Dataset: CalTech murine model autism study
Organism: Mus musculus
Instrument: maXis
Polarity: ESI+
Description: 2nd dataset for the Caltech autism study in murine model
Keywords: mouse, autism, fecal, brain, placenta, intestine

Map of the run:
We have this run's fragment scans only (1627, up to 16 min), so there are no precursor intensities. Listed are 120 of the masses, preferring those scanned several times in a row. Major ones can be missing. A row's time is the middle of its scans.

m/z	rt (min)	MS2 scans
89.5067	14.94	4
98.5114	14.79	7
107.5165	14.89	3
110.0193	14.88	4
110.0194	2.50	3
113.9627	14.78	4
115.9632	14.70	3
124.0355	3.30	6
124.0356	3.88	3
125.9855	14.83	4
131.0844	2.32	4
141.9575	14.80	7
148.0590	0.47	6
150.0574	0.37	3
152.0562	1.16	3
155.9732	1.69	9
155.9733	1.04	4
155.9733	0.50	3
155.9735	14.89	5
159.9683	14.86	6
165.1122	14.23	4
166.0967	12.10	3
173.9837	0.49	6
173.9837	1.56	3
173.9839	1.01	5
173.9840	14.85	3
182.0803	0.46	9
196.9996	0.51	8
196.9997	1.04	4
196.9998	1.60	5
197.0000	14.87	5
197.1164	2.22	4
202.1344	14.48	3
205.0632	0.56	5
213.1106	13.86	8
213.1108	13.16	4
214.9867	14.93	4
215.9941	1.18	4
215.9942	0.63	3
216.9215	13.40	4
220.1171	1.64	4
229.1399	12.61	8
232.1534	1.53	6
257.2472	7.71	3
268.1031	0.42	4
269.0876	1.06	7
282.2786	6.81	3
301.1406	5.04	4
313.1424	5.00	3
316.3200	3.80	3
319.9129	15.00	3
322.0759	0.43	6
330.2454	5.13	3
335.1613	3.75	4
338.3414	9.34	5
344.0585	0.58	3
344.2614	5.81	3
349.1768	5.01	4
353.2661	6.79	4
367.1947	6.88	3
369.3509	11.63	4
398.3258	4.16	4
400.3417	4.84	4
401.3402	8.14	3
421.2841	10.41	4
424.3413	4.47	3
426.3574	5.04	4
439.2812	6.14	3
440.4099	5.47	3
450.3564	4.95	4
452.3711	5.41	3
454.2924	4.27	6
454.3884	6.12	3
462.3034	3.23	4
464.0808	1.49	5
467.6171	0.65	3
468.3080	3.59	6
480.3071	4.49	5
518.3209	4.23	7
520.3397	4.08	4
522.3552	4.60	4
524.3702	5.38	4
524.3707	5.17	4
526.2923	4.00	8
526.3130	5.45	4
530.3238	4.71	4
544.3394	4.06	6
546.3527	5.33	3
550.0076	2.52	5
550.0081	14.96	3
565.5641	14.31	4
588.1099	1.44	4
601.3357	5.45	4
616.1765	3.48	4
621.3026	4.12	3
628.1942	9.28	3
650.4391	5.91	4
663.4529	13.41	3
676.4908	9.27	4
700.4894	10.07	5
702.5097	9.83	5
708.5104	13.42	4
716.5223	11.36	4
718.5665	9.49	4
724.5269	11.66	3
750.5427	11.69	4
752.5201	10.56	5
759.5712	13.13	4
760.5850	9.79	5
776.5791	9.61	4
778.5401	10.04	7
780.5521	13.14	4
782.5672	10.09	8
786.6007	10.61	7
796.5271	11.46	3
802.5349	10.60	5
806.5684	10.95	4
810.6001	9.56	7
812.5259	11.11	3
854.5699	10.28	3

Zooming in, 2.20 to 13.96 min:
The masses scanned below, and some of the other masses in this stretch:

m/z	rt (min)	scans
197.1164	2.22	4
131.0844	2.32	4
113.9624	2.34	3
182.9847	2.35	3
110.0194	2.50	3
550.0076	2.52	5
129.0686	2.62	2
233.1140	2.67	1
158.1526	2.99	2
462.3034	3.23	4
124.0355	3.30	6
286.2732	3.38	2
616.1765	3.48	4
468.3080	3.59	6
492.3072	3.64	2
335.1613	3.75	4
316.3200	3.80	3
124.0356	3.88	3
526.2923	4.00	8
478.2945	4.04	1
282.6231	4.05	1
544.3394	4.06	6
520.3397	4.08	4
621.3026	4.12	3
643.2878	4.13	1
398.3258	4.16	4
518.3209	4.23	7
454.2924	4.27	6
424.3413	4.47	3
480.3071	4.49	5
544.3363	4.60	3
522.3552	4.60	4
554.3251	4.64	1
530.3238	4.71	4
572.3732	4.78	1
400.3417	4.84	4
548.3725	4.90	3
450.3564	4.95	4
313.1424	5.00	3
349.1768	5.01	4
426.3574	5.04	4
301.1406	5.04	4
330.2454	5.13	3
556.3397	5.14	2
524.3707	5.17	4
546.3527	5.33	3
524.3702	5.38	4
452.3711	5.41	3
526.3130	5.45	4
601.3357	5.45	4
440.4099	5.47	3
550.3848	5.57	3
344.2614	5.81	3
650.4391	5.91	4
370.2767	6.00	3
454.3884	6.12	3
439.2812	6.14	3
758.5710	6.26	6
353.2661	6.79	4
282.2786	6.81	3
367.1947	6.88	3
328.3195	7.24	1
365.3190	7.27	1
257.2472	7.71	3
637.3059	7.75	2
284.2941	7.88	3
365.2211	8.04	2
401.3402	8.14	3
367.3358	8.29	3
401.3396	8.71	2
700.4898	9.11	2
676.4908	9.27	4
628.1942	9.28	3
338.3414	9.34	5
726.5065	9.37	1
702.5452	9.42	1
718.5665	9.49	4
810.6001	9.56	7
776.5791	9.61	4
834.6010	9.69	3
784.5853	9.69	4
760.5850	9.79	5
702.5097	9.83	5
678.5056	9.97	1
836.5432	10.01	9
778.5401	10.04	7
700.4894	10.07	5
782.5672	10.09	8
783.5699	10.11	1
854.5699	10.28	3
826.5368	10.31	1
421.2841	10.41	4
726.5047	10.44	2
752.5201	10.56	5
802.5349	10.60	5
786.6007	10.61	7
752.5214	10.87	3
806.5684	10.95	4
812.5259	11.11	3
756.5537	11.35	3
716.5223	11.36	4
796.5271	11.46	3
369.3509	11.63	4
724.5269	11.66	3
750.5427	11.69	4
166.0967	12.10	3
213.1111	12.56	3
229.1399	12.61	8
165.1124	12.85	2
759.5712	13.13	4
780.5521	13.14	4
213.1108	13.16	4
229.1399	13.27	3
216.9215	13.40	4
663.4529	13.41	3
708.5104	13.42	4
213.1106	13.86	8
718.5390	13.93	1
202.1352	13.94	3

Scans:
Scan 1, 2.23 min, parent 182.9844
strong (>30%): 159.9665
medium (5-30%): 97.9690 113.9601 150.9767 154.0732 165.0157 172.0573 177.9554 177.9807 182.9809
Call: Reads as inorganic or metal-containing ion. Confidence 0.80.

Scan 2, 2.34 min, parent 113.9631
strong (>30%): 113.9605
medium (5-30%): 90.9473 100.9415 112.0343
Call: Likely iron adduct ion: FeC2H4NO+. This scan alone may not settle the call. Confidence 0.92.

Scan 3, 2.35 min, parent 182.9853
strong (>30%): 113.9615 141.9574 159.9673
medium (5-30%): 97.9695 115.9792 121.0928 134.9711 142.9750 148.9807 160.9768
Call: Reads as inorganic or metal-containing ion. Confidence 0.80.

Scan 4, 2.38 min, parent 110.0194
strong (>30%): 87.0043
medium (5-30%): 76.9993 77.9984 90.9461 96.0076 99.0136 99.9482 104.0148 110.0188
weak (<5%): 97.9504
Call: Reads as inorganic or metal-containing ion. This scan alone may not settle the call. Confidence 0.77.

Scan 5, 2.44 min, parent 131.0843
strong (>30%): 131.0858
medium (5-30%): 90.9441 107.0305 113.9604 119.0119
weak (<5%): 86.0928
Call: Ion formula probably C10H11+. This scan alone may not settle the call.

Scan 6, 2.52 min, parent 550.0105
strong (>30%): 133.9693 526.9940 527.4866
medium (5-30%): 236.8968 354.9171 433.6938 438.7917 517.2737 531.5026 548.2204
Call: No confident match or formula.

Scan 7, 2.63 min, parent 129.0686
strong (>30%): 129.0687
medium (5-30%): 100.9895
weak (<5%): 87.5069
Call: Ion formula probably C10H9+. This scan alone may not settle the call.

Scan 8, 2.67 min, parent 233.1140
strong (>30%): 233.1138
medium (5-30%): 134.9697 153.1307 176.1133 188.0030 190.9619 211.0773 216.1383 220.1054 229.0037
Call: Ion formula C12H18NaO3+; adduct and structure open. Another ion of the same compound would help confirm this.

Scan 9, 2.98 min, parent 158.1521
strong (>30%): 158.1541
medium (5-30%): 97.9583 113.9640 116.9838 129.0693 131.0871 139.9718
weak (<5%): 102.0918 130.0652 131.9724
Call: No annotation.

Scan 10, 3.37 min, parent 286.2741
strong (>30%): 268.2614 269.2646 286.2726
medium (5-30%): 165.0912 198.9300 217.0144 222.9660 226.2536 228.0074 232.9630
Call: Ion formula C17H36NO2+; adduct and structure open. Confidence 0.97.
Fragment ions: 286.2726: C17H36NO2+ precursor; 268.2614: C17H34NO+ (loss of H2O)
Chance of each structure for C17H35NO2 [M+H]+: 3-dehydro-15-methylhexadecasphinganine, CC(C)CCCCCCCCCCCC(=O)C(N)CO (0.10); 3-hydroxy-N-methylhexadecanamide, CCCCCCCCCCCCCC(O)CC(=O)NC (0.04); other (0.86)

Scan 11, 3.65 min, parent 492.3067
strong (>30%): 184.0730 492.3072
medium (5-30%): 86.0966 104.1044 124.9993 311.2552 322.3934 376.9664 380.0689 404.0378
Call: A weak lead: LPC 16:2, C24H46NO7P, [M+H]+.

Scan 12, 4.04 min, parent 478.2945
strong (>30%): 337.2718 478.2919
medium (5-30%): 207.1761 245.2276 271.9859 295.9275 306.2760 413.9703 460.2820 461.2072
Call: Lipid: LPE 18:2 (C23H44NO7P, [M+H]+). The chain is known only by its carbons and double bonds.
Fragment ions: 478.2919: C23H45NO7P+ precursor; 460.2820: C23H43NO6P+ (loss of H2O); 337.2718: C21H37O3+ (loss of C2H8NO4P); 306.2760: C20H36NO+ (loss of C3H9O6P)

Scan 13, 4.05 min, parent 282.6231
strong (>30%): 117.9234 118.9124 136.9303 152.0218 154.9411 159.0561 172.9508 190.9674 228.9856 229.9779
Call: Not annotated.

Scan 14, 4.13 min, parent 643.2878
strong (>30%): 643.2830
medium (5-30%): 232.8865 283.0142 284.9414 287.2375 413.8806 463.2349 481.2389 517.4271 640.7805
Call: Ion formula probably C29H49NaO12P+. Another ion of the same compound would help confirm this.

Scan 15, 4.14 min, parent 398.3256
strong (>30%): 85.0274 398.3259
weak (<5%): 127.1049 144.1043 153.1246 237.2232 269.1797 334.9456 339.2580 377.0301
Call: Ion formula C23H44NO4+; adduct and structure open. Confidence 0.99. Class: Fatty Acyls.
Fragment ions: 398.3259: C23H44NO4+ precursor; 85.0274: C4H5O2+

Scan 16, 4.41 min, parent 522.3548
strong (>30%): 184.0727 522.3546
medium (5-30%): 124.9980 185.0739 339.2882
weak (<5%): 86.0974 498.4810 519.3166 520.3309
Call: Ion formula C26H53NO7P+; adduct and structure open. Confidence 0.98. Class: Glycerophospholipids. This scan alone may not settle the call.
Fragment ions: 522.3546: C26H53NO7P+ precursor; 339.2882: C21H39O3+ (loss of C5H14NO4P); 184.0727: C5H15NO4P+; 124.9980: C2H6O4P+

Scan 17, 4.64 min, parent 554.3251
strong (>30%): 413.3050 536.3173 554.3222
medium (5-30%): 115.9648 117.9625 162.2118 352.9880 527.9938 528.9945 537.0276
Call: Lipid: LPE 24:6 (C29H48NO7P, [M+H]+). Double-bond position and branching are not determined.
Fragment ions: 554.3222: C29H49NO7P+ precursor; 413.3050: C27H41O3+ (loss of C2H8NO4P); 115.9648: C3HO3P+•

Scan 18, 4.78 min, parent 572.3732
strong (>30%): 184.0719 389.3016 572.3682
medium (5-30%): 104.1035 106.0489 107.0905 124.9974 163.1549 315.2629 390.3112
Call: A weak lead: LPC 22:4, C30H54NO7P, [M+H]+. This scan alone may not settle the call. Confidence 0.52.
Fragment ions: 572.3682: C30H55NO7P+ precursor; 389.3016: C25H41O3+ (loss of C5H14NO4P); 184.0719: C5H15NO4P+; 106.0489: C3H8NO3+

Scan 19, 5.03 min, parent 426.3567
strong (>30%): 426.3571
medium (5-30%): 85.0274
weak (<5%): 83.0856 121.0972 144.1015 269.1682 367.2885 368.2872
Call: Ion formula C25H48NO4+; adduct and structure open. Confidence 1.00. Class: Fatty Acyls.
Fragment ions: 426.3571: C25H48NO4+ precursor; 144.1015: C7H14NO2+; 85.0274: C4H5O2+; 83.0856: C6H11+

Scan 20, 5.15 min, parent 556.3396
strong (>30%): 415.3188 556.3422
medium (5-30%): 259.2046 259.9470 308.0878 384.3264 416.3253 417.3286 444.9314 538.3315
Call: Formula only (level 4): ion C29H51NO7P+; adduct uncertain.
Fragment ions: 556.3422: C29H51NO7P+ precursor; 416.3253: C23H47NO3P+ (loss of C6H4O4); 415.3188: C27H43O3+ (loss of C2H8NO4P); 308.0878: C11H19NO7P+; 259.2046: C18H27O+

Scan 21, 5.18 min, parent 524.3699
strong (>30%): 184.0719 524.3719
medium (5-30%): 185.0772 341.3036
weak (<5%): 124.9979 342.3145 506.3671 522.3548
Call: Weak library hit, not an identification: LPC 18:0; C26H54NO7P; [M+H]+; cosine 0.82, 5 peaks.

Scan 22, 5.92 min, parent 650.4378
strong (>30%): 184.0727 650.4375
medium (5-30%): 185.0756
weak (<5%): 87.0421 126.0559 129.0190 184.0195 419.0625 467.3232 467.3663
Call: A weak lead: PC 25:1;O, C33H64NO9P, [M+H]+. This scan alone may not settle the call. Confidence 0.69.
Fragment ions: 650.4375: C33H65NO9P+ precursor; 184.0727: C5H15NO4P+

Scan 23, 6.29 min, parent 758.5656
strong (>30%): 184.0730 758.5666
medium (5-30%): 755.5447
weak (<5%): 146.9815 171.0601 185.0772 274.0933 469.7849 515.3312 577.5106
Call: Likely formula C42H80NO8P ([M+H]+, ion C42H81NO8P+). Confidence 0.78. Class: Glycerophospholipids.
Fragment ions: 758.5666: C42H81NO8P+ precursor; 184.0730: C5H15NO4P+

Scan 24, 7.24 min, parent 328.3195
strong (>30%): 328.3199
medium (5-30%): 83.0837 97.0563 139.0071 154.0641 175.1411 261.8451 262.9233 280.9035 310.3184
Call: Ion formula probably C20H42NO2+. This scan alone may not settle the call.

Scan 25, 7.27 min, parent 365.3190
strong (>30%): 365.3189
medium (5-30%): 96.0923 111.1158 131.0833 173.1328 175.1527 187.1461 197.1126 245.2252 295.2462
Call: Small ions: 111.1158 C8H15+.

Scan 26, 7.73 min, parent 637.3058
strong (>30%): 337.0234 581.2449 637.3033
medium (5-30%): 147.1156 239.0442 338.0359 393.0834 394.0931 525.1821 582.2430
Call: Ion formula probably C33H51O8P2+.

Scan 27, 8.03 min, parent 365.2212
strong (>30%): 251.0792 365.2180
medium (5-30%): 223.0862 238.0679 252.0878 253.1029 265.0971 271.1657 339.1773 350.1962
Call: Likely formula C23H28N2O2 ([M+H]+, ion C23H29N2O2+). Confidence 0.92. Class: Anthracenes.
Fragment ions: 365.2180: C23H29N2O2+ precursor; 350.1962: C22H26N2O2+•; 271.1657: C18H23O2+ (loss of C5H6N2); 265.0971: C16H13N2O2+ (loss of C7H16); 252.0878: C15H12N2O2+•; 251.0792: C15H11N2O2+ (loss of C8H18); 223.0862: C14H11N2O+ (loss of C9H18O)
Chance of each structure for C23H28N2O2 [M+H]+: 1-(butylamino)-4-(pentan-2-ylamino)anthracene-9,10-dione, CCCCNc1ccc(NC(C)CCC)c2c1C(=O)c1ccccc1C2=O (0.14); 1-(butylamino)-4-(3-methylbutylamino)anthracene-9,10-dione, CCCCNc1ccc(NCCC(C)C)c2c1C(=O)c1ccccc1C2=O (0.13); CCCCNc1ccc(N(C)CCCC)c2c1C(=O)c1ccccc1C2=O (in silico) (0.04); CCCCCNc1ccc(NCCCC)c2c1C(=O)c1ccccc1C2=O (in silico) (0.03); other (0.66)

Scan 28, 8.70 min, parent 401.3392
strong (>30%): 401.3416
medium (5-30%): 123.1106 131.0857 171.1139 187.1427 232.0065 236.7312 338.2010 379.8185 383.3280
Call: Ion formula probably C27H45O2+.

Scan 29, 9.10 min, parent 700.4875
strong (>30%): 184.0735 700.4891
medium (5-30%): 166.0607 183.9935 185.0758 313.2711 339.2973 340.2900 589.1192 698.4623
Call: Fragments are those of a phosphatidylcholine. Mass fits PC 30:3, C38H70NO8P, as [M+H]+. Only the total of carbons and double bonds is known.
Fragment ions: 700.4891: C38H71NO8P+ precursor; 313.2711: C19H37O3+; 166.0607: C5H13NO3P+

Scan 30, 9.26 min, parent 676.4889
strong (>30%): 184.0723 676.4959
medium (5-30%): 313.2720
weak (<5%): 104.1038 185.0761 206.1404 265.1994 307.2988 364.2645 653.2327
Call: Fragments are those of a phosphatidylcholine. Mass fits PC 28:1, C36H70NO8P, as [M+H]+. Sum composition; the individual chains are not resolved.
Fragment ions: 313.2720: C19H37O3+; 184.0723: C5H15NO4P+

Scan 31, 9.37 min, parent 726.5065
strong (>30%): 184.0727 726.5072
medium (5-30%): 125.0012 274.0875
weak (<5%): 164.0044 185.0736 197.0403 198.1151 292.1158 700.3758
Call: PC 32:4, C40H72NO8P, [M+H]+; phosphatidylcholine by its class-specific fragments.
Fragment ions: 726.5072: C40H73NO8P+ precursor; 184.0727: C5H15NO4P+

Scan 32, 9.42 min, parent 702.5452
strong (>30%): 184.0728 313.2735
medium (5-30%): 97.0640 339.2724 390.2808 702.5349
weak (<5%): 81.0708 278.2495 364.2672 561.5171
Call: Ion formula C39H77NO7P+; adduct and structure open. Confidence 0.93. Class: Glycerophospholipids. This scan alone may not settle the call.
Fragment ions: 702.5349: C39H77NO7P+ precursor; 561.5171: C37H69O3+ (loss of C2H8NO4P); 313.2735: C19H37O3+; 184.0728: C5H15NO4P+; 97.0640: C6H9O+

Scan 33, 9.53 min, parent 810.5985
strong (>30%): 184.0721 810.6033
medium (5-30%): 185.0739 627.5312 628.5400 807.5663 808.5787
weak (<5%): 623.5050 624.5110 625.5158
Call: Likely formula C46H84NO8P ([M+H]+, ion C46H85NO8P+). Confidence 0.93. Class: Glycerophospholipids.
Fragment ions: 810.6033: C46H85NO8P+ precursor; 627.5312: C41H71O4+ (loss of C5H14NO4P); 184.0721: C5H15NO4P+

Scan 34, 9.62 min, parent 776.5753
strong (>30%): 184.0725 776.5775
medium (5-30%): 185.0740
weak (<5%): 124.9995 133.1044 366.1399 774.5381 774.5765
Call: A weak lead: PC 34:1;O, C42H82NO9P, [M+H]+. Confidence 0.69.
Fragment ions: 776.5775: C42H83NO9P+ precursor; 184.0725: C5H15NO4P+

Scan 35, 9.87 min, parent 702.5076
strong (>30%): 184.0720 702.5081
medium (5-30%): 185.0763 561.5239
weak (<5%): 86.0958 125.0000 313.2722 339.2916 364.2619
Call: Lipid: PC 30:2 (C38H72NO8P, [M+H]+). Sum composition; the individual chains are not resolved.
Fragment ions: 702.5081: C38H73NO8P+ precursor; 561.5239: C37H69O3+ (loss of CH4NO5P); 184.0720: C5H15NO4P+

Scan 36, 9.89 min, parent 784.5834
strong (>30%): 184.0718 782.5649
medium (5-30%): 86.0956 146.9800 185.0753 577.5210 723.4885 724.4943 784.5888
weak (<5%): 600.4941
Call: Likely formula C44H82NO8P ([M+H]+, ion C44H83NO8P+). Confidence 0.95. Class: Glycerophospholipids.
Fragment ions: 784.5888: C44H83NO8P+ precursor; 184.0718: C5H15NO4P+; 86.0956: C5H12N+

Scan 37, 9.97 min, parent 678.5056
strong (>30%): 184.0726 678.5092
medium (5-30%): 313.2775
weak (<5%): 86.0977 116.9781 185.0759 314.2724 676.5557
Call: [M+H]+ of PC 28:0, C36H72NO8P (rule-based lipid annotation). Only the total of carbons and double bonds is known.
Fragment ions: 678.5092: C36H73NO8P+ precursor; 184.0726: C5H15NO4P+

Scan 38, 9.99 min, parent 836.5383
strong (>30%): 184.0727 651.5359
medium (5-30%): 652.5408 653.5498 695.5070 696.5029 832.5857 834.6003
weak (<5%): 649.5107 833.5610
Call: Likely formula C46H78NO10P ([M+H]+, ion C46H79NO10P+). Confidence 0.95. Class: Glycerophospholipids.
Fragment ions: 653.5498: C43H73O4+ (loss of C3H6NO6P); 652.5408: C39H75NO4P+ (loss of C7H4O6); 184.0727: C5H15NO4P+

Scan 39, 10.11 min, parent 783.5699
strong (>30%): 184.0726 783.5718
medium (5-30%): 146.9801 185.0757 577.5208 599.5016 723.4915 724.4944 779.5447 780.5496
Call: Ion formula C42H82NNaO8P+; adduct and structure open. Confidence 0.94. Class: Glycerophospholipids. What was isolated is the M+1 isotope of that ion.

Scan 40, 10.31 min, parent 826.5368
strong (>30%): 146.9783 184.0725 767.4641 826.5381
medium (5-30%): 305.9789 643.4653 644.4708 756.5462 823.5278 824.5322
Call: A weak lead: PC 40:9;O, C48H78NO9P, [M+H-H2O]+.

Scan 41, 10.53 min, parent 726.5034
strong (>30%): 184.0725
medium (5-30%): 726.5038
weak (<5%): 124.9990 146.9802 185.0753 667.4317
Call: Probably PC 32:4, C40H72NO8P, as [M+H]+. Confidence 0.75.
Fragment ions: 726.5038: C40H73NO8P+ precursor; 184.0725: C5H15NO4P+; 124.9990: C2H6O4P+

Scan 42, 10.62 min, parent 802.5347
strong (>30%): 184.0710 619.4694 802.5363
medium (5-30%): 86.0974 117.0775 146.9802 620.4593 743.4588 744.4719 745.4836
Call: Ion formula probably C44H78NNaO8P+. Confidence 0.61. Class: Glycerophospholipids.
Fragment ions: 802.5363: C44H78NNaO8P+ precursor; 743.4588: C41H69NaO8P+ (loss of C3H9N); 146.9802: C2H5NaO4P+

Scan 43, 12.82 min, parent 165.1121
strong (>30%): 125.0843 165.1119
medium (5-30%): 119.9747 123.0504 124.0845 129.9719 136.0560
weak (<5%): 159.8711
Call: Ion formula probably C8H13N4+. This scan alone may not settle the call.

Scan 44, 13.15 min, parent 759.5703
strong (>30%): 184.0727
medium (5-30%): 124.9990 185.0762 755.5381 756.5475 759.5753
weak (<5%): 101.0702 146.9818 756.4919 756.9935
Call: Probably PC 34:2, C42H80NO8P, as [M+H]+. What was isolated is the M+1 isotope of that ion. Confidence 0.84.

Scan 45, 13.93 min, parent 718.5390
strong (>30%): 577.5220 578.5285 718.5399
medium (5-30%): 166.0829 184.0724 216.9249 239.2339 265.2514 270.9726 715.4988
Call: Ion formula C39H77NO8P+; adduct and structure open. This scan alone may not settle the call.

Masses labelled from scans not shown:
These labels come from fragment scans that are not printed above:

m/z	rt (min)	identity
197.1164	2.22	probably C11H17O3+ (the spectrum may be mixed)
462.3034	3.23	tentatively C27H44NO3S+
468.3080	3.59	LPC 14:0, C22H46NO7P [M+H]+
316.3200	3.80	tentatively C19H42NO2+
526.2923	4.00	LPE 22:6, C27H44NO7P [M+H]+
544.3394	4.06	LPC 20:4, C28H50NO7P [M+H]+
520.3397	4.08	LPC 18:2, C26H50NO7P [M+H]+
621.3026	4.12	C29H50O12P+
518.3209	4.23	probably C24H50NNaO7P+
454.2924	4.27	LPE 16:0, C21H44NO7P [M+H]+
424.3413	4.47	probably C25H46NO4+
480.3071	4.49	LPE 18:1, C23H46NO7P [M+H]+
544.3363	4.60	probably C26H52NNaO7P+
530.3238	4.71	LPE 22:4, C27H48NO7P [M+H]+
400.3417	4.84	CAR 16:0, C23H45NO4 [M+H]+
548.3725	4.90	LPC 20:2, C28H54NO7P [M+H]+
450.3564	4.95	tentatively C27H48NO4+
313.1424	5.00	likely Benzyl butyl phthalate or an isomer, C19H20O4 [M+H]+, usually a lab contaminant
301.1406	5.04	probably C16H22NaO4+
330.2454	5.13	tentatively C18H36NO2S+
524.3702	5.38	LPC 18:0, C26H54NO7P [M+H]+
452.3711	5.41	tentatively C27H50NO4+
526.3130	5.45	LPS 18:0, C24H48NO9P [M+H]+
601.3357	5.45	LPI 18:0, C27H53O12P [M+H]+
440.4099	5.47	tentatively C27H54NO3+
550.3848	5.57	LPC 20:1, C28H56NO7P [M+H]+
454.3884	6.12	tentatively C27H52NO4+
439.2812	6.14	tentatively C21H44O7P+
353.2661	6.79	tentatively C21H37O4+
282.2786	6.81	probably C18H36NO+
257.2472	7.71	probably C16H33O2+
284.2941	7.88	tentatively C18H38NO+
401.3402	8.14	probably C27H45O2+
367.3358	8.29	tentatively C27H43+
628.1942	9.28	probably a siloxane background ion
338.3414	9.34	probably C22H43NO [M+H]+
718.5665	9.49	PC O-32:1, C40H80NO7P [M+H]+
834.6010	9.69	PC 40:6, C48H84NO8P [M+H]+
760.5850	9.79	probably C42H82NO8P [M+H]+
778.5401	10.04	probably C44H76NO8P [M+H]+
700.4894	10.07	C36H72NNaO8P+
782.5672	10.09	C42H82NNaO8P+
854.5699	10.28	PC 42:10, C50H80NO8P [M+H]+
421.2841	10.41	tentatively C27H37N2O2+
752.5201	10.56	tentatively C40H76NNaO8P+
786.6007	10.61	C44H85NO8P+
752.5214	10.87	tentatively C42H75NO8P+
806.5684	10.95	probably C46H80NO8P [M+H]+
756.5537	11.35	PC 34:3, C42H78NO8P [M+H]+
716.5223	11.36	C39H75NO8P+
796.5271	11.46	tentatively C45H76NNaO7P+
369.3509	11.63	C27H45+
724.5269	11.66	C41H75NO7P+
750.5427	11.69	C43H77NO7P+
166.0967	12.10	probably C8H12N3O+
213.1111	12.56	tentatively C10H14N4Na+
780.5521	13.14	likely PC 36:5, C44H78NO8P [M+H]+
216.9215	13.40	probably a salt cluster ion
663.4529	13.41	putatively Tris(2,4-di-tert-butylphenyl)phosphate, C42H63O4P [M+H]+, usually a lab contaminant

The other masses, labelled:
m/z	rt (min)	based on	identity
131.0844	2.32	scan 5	tentatively C10H11+
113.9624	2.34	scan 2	probably an iron adduct ion
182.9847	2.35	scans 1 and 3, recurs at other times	probably an inorganic or metal-containing ion (perhaps background, or a peak's tail)
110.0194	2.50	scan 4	probably an inorganic or metal-containing ion
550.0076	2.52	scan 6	unassigned
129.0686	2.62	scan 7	tentatively C10H9+
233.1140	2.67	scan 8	probably C12H18NaO3+
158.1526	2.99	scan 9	unassigned
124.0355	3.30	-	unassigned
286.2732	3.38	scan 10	C17H36NO2+
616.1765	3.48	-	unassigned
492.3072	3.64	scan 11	tentatively LPC 16:2, C24H46NO7P [M+H]+
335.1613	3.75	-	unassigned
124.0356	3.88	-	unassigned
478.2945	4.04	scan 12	LPE 18:2, C23H44NO7P [M+H]+
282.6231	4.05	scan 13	unassigned
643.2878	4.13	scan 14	tentatively C29H49NaO12P+
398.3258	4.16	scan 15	C23H44NO4+
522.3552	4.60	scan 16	probably C26H53NO7P+
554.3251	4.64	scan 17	LPE 24:6, C29H48NO7P [M+H]+
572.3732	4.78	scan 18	tentatively LPC 22:4, C30H54NO7P [M+H]+
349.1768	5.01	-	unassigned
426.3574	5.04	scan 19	C25H48NO4+
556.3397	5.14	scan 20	C29H51NO7P+
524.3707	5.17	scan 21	unassigned
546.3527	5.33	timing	probably [M+Na]+ of the molecule that gives 524.3702 (LPC 18:0)
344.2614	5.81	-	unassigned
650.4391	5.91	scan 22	tentatively PC 25:1;O, C33H64NO9P [M+H]+
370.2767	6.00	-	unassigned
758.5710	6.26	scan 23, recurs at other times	probably C42H80NO8P [M+H]+ (perhaps background, or a peak's tail)
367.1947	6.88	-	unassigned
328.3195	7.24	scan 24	tentatively C20H42NO2+
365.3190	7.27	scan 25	unassigned
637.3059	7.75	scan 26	tentatively C33H51O8P2+
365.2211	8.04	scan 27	probably C23H28N2O2 [M+H]+
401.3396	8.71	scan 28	tentatively C27H45O2+
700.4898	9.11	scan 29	PC 30:3, C38H70NO8P [M+H]+
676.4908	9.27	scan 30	PC 28:1, C36H70NO8P [M+H]+
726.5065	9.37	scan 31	PC 32:4, C40H72NO8P [M+H]+
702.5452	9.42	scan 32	probably C39H77NO7P+
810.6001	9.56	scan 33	probably C46H84NO8P [M+H]+
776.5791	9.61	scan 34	tentatively PC 34:1;O, C42H82NO9P [M+H]+
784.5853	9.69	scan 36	probably C44H82NO8P [M+H]+
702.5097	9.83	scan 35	PC 30:2, C38H72NO8P [M+H]+
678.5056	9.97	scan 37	PC 28:0, C36H72NO8P [M+H]+
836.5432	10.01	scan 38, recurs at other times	probably C46H78NO10P [M+H]+ (perhaps background, or a peak's tail)
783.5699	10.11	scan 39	perhaps an isotope peak of C42H82NNaO8P+
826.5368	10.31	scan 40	tentatively PC 40:9;O, C48H78NO9P [M+H-H2O]+
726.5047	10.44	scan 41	likely PC 32:4, C40H72NO8P [M+H]+
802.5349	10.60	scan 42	tentatively C44H78NNaO8P+
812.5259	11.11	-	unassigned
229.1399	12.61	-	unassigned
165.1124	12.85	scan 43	tentatively C8H13N4+
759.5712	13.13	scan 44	perhaps an isotope peak of C42H81NO8P+
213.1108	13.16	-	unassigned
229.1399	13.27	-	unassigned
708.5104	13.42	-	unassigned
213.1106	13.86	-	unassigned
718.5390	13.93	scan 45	probably C39H77NO8P+
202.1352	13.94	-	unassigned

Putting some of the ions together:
- At 5.38 min, 2 masses probably come from one molecule, LPC 18:0 (C26H54NO7P): 524.3702 [M+H]+ and 546.3527 [M+Na]+.